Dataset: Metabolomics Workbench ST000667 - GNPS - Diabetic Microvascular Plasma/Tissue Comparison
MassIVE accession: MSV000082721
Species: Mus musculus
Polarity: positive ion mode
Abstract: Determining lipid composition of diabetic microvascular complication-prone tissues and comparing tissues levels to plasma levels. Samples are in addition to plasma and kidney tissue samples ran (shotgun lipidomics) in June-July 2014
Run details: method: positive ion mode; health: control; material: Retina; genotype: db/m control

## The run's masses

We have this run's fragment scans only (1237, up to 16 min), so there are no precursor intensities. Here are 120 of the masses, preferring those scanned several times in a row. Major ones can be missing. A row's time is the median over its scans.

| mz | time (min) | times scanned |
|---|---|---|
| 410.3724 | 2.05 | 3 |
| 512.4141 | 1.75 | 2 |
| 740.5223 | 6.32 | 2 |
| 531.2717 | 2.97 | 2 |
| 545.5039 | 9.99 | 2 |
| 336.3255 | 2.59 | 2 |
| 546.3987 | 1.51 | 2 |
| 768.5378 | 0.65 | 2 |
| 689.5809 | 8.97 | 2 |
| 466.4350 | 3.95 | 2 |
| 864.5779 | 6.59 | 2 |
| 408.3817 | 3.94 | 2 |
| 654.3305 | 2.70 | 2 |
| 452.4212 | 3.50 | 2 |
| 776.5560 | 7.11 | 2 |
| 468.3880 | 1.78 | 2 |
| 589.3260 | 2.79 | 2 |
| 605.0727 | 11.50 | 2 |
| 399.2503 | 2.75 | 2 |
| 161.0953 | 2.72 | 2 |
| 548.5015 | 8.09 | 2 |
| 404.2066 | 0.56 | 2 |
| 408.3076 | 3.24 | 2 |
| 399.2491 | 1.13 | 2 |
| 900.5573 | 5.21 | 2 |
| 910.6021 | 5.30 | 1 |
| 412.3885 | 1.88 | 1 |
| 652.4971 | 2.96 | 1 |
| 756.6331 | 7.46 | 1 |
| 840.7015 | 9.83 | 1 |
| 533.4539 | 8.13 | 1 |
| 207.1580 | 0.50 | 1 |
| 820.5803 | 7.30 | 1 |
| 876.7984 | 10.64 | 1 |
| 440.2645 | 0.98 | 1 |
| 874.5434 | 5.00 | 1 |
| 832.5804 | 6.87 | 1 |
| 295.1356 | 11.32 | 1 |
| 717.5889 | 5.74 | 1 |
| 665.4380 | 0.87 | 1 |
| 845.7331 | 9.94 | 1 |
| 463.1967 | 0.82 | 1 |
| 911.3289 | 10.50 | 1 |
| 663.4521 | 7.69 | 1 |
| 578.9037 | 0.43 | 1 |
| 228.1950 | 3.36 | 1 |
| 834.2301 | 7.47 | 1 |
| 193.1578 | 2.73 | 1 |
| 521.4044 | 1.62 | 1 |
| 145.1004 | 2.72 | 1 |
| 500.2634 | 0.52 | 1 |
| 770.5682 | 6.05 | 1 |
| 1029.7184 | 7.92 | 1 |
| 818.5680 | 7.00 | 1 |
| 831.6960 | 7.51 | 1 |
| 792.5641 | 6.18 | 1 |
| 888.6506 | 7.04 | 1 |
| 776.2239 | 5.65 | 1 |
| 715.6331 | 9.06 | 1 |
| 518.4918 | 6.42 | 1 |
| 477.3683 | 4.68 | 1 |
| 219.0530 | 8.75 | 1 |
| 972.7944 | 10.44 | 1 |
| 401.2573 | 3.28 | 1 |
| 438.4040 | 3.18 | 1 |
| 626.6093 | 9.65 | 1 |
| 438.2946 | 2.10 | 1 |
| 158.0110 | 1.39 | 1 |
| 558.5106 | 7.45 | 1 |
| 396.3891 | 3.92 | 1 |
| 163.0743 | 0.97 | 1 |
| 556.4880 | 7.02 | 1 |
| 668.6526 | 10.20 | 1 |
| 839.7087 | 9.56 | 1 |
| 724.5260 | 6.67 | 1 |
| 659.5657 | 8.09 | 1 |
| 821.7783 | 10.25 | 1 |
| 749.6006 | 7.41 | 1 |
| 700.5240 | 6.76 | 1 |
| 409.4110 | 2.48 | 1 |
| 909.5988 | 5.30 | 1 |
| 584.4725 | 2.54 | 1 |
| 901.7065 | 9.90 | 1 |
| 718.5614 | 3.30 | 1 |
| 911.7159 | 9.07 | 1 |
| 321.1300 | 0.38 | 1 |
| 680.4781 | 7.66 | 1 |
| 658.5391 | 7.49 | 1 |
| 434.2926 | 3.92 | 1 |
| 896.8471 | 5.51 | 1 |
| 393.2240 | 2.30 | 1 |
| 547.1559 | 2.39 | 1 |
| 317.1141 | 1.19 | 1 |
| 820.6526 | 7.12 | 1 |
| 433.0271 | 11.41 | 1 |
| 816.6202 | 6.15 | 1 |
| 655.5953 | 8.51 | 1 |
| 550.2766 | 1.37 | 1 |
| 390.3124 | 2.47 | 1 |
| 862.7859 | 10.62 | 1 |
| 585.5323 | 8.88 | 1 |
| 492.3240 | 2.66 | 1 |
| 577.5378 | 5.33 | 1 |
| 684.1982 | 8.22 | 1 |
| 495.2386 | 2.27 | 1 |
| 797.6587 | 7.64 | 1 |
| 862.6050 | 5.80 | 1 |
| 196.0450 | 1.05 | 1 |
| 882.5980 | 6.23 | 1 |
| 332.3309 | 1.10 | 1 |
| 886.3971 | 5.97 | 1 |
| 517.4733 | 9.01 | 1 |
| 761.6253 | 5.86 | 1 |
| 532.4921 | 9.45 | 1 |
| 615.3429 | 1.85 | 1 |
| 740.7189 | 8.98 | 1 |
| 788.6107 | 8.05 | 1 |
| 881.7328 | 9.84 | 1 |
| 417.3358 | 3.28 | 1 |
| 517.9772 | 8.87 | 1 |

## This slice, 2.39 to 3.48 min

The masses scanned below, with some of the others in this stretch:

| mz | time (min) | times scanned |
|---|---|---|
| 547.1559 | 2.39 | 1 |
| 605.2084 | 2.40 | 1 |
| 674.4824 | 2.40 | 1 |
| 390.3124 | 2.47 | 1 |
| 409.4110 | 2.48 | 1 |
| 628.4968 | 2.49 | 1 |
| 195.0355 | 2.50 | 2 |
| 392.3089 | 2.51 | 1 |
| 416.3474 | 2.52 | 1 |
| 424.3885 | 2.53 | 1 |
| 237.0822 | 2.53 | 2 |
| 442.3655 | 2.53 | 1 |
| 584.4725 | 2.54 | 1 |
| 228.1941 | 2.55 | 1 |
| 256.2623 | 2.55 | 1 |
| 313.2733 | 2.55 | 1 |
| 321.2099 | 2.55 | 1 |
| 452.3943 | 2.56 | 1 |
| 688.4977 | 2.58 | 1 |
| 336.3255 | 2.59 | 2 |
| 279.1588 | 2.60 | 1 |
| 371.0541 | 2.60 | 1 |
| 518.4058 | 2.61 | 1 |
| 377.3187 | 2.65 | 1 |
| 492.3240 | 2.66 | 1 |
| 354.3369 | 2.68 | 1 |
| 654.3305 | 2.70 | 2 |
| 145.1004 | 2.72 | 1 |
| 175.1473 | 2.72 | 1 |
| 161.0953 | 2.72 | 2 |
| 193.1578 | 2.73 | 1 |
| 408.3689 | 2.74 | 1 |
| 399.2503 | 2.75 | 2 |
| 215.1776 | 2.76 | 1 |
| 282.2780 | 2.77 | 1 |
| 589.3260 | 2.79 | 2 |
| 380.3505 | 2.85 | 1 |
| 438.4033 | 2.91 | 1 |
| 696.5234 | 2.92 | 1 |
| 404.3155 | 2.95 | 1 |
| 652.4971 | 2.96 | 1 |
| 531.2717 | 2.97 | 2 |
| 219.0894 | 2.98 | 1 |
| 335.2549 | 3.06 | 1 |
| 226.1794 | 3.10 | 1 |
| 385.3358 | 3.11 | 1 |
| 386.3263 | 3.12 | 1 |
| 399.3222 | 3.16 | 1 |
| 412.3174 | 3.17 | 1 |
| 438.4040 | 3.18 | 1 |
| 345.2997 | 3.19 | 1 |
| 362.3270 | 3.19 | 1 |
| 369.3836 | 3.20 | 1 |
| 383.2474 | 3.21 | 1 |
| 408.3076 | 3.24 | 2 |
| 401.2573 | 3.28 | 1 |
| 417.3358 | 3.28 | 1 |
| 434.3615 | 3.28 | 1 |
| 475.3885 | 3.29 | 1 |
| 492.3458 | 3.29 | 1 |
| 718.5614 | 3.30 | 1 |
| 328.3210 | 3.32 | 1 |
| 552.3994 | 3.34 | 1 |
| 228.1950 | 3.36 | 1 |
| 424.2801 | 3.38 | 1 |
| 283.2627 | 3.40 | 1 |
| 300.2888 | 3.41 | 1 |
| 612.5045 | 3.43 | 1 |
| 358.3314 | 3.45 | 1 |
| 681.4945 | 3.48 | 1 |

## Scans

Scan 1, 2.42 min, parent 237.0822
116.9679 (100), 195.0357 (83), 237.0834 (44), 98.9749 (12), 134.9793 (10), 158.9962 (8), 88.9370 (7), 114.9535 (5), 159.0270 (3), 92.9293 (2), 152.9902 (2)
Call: Reads as inorganic or metal-containing ion. Estimated probability 0.93.

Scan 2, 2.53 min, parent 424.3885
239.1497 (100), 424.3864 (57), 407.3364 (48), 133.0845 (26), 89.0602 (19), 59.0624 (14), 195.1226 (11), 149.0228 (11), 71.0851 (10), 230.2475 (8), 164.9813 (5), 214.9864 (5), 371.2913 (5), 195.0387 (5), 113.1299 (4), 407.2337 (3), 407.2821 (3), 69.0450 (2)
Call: Small ions: 89.0602 C4H9O2+, 71.0851 C5H11+. Commonly read as 89.0602 (polyethylene glycol unit), though other structures fit. Formula: undetermined. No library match.

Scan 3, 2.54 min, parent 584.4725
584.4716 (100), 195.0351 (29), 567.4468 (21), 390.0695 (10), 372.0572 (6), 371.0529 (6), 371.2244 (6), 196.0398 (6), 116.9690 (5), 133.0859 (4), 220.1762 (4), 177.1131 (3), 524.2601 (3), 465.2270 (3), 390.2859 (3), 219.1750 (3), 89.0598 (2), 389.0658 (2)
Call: Mass differences fit NH3 to 567.4468. Best ion formula, uncertain: C30H66NO9+. This spectrum alone may not be enough to confirm it.

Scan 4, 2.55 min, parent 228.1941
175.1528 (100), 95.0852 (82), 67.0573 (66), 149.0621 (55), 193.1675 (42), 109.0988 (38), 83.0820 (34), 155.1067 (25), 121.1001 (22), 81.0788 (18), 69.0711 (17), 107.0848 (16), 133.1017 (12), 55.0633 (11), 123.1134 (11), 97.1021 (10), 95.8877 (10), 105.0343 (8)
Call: Small ions: 155.1067 C9H15O2+, 95.0852 C7H11+. Formula: undetermined. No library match.

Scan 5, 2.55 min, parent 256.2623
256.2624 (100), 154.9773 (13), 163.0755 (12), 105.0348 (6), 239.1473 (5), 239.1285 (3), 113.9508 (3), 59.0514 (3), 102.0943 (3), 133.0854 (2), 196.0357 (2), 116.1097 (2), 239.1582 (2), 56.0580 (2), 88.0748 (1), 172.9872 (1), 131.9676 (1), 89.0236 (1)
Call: Best ion formula, uncertain: C16H34NO+. This spectrum alone may not be enough to confirm it.

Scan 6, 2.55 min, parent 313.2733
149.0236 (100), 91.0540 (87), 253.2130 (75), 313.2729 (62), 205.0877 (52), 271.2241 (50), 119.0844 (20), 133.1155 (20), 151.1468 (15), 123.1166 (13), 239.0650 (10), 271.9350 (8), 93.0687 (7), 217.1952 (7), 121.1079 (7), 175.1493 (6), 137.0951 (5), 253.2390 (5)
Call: Best ion formula, uncertain: C19H37O3+. Possibly formed in the source.

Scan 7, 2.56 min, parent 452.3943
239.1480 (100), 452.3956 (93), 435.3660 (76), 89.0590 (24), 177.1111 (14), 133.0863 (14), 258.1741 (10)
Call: Peaks explained: 435.3660 C24H51O6+, 239.1480 C10H23O6+. [M+NH4]+ of C24H50O6; a weak lead is CCCCCCCCCCCCCCOCCOCCOCCOCCOCCO or something close to it. Estimated probability 0.62. Class: Organooxygen compounds.

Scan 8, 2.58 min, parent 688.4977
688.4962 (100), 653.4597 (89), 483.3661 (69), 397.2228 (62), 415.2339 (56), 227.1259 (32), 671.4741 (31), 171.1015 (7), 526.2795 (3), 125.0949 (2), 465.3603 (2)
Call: Mass differences fit NH3 to 671.4741, H2O + NH3 to 653.4597. Assigned product ions: 653.4597 C37H65O9+, 483.3661 C28H51O6+. Best ion formula, uncertain: C37H70NO10+.

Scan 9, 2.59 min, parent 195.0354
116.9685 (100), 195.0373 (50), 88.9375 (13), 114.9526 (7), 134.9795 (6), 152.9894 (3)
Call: Reads as inorganic or metal-containing ion. Estimated probability 0.80.

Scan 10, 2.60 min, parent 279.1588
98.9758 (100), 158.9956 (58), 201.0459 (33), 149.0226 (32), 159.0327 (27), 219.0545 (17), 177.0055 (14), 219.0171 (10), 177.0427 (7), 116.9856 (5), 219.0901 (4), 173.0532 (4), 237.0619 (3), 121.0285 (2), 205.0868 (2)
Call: Probably not a sample metabolite as such: calcium adduct ion, CaC10H27N2O4+. Estimated probability 0.73.

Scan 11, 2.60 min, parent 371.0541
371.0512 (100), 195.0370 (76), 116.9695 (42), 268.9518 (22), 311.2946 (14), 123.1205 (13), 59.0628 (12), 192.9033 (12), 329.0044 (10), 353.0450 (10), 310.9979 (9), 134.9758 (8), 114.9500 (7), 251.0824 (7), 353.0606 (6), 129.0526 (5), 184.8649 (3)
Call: Reads as metal adduct ion. Estimated probability 0.78.

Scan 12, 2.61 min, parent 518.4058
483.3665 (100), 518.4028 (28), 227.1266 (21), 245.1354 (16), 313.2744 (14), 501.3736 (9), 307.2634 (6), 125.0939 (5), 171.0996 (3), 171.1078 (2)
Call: Assigned ions: 483.3665 C28H51O6+, 313.2744 C19H37O3+, 227.1266 C12H19O4+. Best ion formula, uncertain: C28H56NO7+.

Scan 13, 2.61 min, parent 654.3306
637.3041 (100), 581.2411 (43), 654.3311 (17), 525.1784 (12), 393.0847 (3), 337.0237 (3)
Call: Mass differences fit NH3 to 637.3041. Assigned product ions: 637.3041 C33H51O8P2+, 581.2411 C29H43O8P2+, 525.1784 C25H35O8P2+. [M+NH4]+ of C33H50O8P2; best candidate, uncertain: CC(C)(C)c1ccc(OP2(=O)OCC3(CO2)COP(=O)(Oc2ccc(C(C)(C)C)cc2C(C)(C)C)OC3)c(C(C)(C)C)c1. Estimated probability 0.63.
Structure candidates for C33H50O8P2 [M+NH4]+, most likely first:
- CC(C)(C)c1ccc(OP2(=O)OCC3(CO2)COP(=O)(Oc2ccc(C(C)(C)C)cc2C(C)(C)C)OC3)c(C(C)(C)C)c1: 0.63
- not listed: 0.37

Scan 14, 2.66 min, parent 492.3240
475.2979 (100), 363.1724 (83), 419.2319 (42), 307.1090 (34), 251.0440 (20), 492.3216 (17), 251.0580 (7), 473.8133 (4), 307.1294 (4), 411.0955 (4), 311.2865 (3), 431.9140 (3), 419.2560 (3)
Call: Mass differences fit NH3 to 475.2979. Assigned product ions: 475.2979 C28H44O4P+, 419.2319 C24H36O4P+, 363.1724 C20H28O4P+, 307.1090 C16H20O4P+. Likely bis(2,4-ditert-butylphenyl) hydrogen phosphate, CC(C)(C)c1ccc(OP(=O)(O)Oc2ccc(C(C)(C)C)cc2C(C)(C)C)c(C(C)(C)C)c1 (C28H43O4P, [M+NH4]+). Estimated probability 0.73. Class: Organic phosphoric acids and derivatives.
Structure candidates for C28H43O4P [M+NH4]+, most likely first:
- bis(2,4-ditert-butylphenyl) hydrogen phosphate, CC(C)(C)c1ccc(OP(=O)(O)Oc2ccc(C(C)(C)C)cc2C(C)(C)C)c(C(C)(C)C)c1: 0.73
- not listed: 0.27

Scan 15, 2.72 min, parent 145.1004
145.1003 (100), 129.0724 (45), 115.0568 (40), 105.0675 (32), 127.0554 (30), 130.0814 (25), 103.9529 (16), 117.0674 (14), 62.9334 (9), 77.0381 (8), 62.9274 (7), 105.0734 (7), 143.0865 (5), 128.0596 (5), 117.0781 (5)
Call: Mass differences fit C5H8 to 77.0381. Best ion formula, uncertain: C11H13+. Some main peaks are unassigned, so the spectrum may be mixed.

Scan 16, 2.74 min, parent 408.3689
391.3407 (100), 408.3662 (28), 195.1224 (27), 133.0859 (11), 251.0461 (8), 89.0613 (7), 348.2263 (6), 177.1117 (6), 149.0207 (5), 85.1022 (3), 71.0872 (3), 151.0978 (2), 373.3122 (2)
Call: Assigned ions: 391.3407 C22H47O5+, 195.1224 C8H19O5+. Ion C22H50NO5+, likely [M+NH4]+ of C22H46O5; structure open. Estimated probability 0.94. Class: Organooxygen compounds.
Structure candidates for C22H46O5 [M+NH4]+, most likely first:
- 2-[2-[2-(2-tetradecoxyethoxy)ethoxy]ethoxy]ethanol, CCCCCCCCCCCCCCOCCOCCOCCOCCO: 0.50
- not listed: 0.50

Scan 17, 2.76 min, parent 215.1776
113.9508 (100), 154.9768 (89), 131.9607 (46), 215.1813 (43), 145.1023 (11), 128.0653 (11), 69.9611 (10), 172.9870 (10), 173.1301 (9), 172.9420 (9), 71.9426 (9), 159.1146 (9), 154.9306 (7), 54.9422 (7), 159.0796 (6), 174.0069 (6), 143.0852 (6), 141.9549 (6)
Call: Best ion formula, uncertain: C16H23+. This spectrum alone may not be enough to confirm it. Some main peaks are unassigned, so the spectrum may be mixed.

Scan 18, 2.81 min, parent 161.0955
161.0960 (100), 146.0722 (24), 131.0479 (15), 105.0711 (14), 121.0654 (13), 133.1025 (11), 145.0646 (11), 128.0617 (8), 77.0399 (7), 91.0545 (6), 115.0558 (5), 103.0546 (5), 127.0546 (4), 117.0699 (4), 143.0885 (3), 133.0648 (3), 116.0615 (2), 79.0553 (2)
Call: Peaks explained: 145.0646 C10H9O+, 131.0479 C9H7O+, 127.0546 C10H7+, 121.0654 C8H9O+, 103.0546 C8H7+, 91.0545 C7H7+. The ion is C11H13O+. Estimated probability 1.00.

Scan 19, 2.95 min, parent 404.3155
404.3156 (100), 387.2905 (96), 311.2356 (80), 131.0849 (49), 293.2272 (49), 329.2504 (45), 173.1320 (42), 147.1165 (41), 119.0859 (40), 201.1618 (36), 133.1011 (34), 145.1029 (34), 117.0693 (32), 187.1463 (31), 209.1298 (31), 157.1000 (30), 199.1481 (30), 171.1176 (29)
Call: Assigned product ions: 387.2905 C25H39O3+, 311.2356 C22H31O+, 293.2272 C22H29+, 173.1320 C13H17+, 147.1165 C11H15+, 131.0849 C10H11+. The ion is C25H42NO3+. Estimated probability 0.98.

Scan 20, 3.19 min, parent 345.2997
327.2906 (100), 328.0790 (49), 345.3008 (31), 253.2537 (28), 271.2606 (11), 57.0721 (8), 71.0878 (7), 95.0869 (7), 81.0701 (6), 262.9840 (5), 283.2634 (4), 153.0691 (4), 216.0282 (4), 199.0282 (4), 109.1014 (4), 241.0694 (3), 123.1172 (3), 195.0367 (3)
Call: The ion is C20H41O4+. Another ion of the same compound would help confirm this. Estimated probability 0.95.

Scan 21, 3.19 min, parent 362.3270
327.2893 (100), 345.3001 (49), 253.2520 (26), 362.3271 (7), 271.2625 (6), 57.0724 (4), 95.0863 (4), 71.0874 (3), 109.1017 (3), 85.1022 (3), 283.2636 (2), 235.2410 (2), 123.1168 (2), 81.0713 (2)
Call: Mass differences fit NH3 to 345.3001, H2O + NH3 to 327.2893. Assigned product ions: 345.3001 C20H41O4+, 327.2893 C20H39O3+, 271.2625 C17H35O2+, 253.2520 C17H33O+. Likely the lipid MG 17:0 (C20H40O4, [M+NH4]+). Estimated probability 0.83.

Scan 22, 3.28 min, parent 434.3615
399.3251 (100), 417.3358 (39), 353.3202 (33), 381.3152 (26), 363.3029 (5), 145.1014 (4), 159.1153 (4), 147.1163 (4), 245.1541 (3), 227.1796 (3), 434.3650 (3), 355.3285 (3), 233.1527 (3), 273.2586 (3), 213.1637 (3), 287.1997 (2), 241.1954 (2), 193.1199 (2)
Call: Fragments: 417.3358 C27H45O3+, 399.3251 C27H43O2+. Ion C27H48NO3+, likely [M+NH4]+ of C27H44O3; structure open. Estimated probability 0.92. Class: Steroids and steroid derivatives.

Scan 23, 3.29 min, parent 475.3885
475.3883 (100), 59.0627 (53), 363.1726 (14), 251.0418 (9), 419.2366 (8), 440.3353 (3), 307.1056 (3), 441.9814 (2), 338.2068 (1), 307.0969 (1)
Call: The ion is C29H51N2O3+. Another ion of the same compound would help confirm this.

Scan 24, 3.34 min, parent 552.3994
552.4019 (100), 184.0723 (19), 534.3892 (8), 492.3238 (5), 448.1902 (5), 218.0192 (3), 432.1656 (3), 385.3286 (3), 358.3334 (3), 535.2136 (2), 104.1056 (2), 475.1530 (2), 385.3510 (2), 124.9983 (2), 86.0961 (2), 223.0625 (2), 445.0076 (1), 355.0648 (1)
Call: Level 3: LPC 20:0 | C28H58NO7P | [M+H]+. Branching and the place of the chain on the backbone are not determined.

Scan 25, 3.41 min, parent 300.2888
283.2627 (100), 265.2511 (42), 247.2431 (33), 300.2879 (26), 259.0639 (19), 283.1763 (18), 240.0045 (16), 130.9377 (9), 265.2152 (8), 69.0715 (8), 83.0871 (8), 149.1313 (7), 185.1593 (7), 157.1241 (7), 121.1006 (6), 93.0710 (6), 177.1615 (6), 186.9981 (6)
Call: Mass differences fit NH3 to 283.2627, H2O + NH3 to 265.2511. Best ion formula, uncertain: C18H38NO2+. Another ion of the same compound would help confirm this. Estimated probability 0.64.

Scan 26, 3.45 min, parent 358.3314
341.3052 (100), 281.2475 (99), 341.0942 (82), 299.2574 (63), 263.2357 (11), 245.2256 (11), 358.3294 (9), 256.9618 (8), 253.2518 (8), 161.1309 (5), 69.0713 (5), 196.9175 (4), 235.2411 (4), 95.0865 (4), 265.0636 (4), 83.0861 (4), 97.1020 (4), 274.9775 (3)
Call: Mass differences fit NH3 to 341.3052, C3H9N to 299.2574. Assigned ions: 341.3052 C21H41O3+, 299.2574 C18H35O3+, 281.2475 C18H33O2+, 263.2357 C18H31O+. Best ion formula, uncertain: C21H44NO3+. Estimated probability 0.69.

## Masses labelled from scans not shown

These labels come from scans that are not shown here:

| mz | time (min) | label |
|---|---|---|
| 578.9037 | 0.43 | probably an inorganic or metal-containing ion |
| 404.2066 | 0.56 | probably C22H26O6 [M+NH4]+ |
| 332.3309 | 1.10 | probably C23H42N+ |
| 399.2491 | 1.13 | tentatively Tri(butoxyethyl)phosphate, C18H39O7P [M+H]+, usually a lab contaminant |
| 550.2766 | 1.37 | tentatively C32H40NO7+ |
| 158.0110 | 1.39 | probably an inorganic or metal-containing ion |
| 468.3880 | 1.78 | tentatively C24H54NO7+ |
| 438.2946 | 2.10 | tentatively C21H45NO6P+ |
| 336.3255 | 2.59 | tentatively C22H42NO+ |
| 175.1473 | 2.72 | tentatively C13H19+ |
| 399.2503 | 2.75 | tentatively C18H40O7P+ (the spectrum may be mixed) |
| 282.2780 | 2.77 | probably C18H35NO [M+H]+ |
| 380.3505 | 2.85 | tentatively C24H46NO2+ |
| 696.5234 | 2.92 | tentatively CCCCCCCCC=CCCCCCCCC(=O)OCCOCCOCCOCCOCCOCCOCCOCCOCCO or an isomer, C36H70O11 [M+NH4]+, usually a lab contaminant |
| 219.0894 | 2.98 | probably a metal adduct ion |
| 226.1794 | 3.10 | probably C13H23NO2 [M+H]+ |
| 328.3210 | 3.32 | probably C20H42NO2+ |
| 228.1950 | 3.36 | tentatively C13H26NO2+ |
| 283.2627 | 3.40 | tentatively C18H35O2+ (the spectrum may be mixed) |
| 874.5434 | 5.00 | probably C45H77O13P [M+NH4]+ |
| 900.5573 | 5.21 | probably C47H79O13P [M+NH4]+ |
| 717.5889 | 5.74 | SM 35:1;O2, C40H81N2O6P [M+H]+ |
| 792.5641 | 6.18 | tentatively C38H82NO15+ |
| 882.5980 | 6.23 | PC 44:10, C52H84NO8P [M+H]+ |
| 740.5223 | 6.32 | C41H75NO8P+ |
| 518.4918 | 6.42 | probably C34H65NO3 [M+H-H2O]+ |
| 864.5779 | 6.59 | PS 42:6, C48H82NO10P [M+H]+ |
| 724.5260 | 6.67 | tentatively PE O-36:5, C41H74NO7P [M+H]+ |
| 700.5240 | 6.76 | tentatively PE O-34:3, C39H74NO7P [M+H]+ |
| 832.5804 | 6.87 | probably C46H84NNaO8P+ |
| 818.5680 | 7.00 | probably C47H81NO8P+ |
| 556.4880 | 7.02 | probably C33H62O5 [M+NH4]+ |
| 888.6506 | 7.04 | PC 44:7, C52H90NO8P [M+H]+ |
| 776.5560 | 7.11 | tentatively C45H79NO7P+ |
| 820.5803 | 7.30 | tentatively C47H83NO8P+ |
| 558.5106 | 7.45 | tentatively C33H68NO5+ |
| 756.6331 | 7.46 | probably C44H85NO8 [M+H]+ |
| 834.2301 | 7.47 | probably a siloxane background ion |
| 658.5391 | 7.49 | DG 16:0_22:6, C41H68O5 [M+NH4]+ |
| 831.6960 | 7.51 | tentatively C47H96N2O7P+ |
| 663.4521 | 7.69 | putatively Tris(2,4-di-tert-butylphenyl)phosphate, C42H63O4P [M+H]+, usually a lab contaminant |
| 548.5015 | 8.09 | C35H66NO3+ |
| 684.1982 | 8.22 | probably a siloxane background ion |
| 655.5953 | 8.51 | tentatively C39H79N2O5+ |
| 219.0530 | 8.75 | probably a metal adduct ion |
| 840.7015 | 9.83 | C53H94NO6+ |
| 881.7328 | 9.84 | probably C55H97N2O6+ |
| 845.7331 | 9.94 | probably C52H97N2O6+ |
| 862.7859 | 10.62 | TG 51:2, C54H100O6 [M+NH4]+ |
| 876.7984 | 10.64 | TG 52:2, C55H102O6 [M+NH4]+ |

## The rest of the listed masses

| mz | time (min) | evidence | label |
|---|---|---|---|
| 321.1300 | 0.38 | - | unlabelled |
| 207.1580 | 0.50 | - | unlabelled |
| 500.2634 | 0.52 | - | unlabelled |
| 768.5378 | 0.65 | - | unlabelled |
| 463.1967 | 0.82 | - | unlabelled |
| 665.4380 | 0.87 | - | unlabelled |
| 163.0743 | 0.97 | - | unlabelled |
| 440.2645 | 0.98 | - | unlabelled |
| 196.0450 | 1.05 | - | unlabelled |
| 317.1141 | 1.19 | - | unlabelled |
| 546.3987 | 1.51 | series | probably a PEG-type polymer or detergent, in a series with steps of C2H4O |
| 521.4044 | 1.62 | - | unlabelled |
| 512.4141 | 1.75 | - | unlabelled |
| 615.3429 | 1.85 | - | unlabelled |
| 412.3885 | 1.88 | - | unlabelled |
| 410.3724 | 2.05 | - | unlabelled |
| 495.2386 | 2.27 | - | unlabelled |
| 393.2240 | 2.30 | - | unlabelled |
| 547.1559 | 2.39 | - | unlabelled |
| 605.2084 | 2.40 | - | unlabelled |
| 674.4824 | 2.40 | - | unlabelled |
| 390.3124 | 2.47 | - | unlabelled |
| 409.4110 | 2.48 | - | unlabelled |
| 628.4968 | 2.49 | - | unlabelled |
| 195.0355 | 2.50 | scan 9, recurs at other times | probably an inorganic or metal-containing ion (perhaps background, or a peak's tail) |
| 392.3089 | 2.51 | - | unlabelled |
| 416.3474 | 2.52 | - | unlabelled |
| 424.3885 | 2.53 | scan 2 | unlabelled |
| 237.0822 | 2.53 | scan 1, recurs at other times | probably an inorganic or metal-containing ion (perhaps background, or a peak's tail) |
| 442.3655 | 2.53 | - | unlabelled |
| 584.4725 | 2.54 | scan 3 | tentatively C30H66NO9+ |
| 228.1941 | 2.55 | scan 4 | unlabelled |
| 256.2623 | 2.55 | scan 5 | tentatively C16H34NO+ |
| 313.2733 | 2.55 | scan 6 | tentatively C19H37O3+ |
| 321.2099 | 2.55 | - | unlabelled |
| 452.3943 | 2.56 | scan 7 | tentatively CCCCCCCCCCCCCCOCCOCCOCCOCCOCCO or an isomer, C24H50O6 [M+NH4]+, usually a lab contaminant |
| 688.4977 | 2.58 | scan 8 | tentatively C37H70NO10+ |
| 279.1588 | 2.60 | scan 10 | probably a calcium adduct ion |
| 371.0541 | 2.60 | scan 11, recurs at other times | probably a metal adduct ion (perhaps background, or a peak's tail) |
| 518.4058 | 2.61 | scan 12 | tentatively C28H56NO7+ |
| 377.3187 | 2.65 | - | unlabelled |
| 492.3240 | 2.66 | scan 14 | likely bis(2,4-ditert-butylphenyl) hydrogen phosphate, C28H43O4P [M+NH4]+, usually a lab contaminant |
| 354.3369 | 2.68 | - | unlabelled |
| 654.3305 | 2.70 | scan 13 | tentatively CC(C)(C)c1ccc(OP2(=O)OCC3(CO2)COP(=O)(Oc2ccc(C(C)(C)C)cc2C(C)(C)C)OC3)c(C(C)(C)C)c1, C33H50O8P2 [M+NH4]+, usually a lab contaminant |
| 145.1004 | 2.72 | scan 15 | tentatively C11H13+ (the spectrum may be mixed) |
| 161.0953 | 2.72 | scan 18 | C11H13O+ |
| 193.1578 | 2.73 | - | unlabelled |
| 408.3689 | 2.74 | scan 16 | probably C22H46O5 [M+NH4]+ |
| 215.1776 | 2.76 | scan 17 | tentatively C16H23+ (the spectrum may be mixed) |
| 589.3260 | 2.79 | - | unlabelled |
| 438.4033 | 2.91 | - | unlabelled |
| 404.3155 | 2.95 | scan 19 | C25H42NO3+ |
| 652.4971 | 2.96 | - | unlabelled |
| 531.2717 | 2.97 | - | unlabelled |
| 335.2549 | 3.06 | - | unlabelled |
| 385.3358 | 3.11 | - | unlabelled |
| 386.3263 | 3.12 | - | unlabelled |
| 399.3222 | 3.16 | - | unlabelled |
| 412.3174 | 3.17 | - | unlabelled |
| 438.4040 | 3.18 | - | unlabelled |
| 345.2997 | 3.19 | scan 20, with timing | probably [M+H]+ of the molecule that gives 362.3270 (likely MG 17:0) |
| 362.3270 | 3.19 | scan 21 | likely MG 17:0, C20H40O4 [M+NH4]+ |
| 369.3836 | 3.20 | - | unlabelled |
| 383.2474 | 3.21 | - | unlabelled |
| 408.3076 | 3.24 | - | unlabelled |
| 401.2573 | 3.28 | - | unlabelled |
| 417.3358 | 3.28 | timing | probably [M+H]+ of the molecule that gives 434.3615 (C27H44O3) |
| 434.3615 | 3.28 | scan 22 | probably C27H44O3 [M+NH4]+ |
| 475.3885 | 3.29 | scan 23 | probably C29H51N2O3+ |
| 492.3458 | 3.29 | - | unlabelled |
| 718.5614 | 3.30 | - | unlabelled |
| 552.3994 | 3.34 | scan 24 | LPC 20:0, C28H58NO7P [M+H]+ |
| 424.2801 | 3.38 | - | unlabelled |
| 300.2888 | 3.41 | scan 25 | tentatively C18H38NO2+ |
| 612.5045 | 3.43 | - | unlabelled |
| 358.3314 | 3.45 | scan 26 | tentatively C21H44NO3+ |
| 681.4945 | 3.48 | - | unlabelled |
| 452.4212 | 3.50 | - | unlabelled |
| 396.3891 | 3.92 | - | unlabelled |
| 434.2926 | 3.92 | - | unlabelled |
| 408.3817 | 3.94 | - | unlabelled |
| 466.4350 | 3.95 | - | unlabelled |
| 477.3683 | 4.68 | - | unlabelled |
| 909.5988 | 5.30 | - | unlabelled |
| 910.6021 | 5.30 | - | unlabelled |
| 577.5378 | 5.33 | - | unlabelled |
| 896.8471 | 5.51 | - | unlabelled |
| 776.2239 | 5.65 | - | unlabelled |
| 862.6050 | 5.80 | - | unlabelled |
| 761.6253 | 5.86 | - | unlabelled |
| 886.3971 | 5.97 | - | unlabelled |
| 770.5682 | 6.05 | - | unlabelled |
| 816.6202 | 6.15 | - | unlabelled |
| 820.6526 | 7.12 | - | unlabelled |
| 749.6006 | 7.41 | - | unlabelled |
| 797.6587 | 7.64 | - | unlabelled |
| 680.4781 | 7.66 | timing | probably [M+NH4]+ of the molecule that gives 663.4521 (putatively Tris(2,4-di-tert-butylphenyl)phosphate), usually a lab contaminant |
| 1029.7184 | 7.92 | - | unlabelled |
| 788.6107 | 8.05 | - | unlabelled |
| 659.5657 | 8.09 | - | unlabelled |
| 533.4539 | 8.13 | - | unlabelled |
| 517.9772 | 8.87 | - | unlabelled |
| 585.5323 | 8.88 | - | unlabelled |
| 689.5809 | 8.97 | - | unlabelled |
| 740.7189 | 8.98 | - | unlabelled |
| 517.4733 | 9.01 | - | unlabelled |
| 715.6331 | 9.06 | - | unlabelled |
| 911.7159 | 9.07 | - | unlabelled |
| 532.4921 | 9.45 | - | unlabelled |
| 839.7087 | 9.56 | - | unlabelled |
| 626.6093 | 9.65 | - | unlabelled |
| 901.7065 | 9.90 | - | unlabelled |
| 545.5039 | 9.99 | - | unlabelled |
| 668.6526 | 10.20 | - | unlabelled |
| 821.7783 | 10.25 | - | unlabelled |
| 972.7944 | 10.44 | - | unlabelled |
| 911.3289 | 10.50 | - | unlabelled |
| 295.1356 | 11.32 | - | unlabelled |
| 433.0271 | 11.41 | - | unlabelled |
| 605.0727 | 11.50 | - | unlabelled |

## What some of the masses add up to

- At 3.19 min, 2 masses probably come from one molecule, likely MG 17:0 (C20H40O4): 362.3270 [M+NH4]+ and 345.2997 [M+H]+.
- At 3.28 min, 2 masses probably come from one molecule, C27H44O3: 434.3615 [M+NH4]+ and 417.3358 [M+H]+.
- At 7.69 min, 2 masses probably come from one molecule, putatively Tris(2,4-di-tert-butylphenyl)phosphate (C42H63O4P), usually a lab contaminant: 663.4521 [M+H]+ and 680.4781 [M+NH4]+.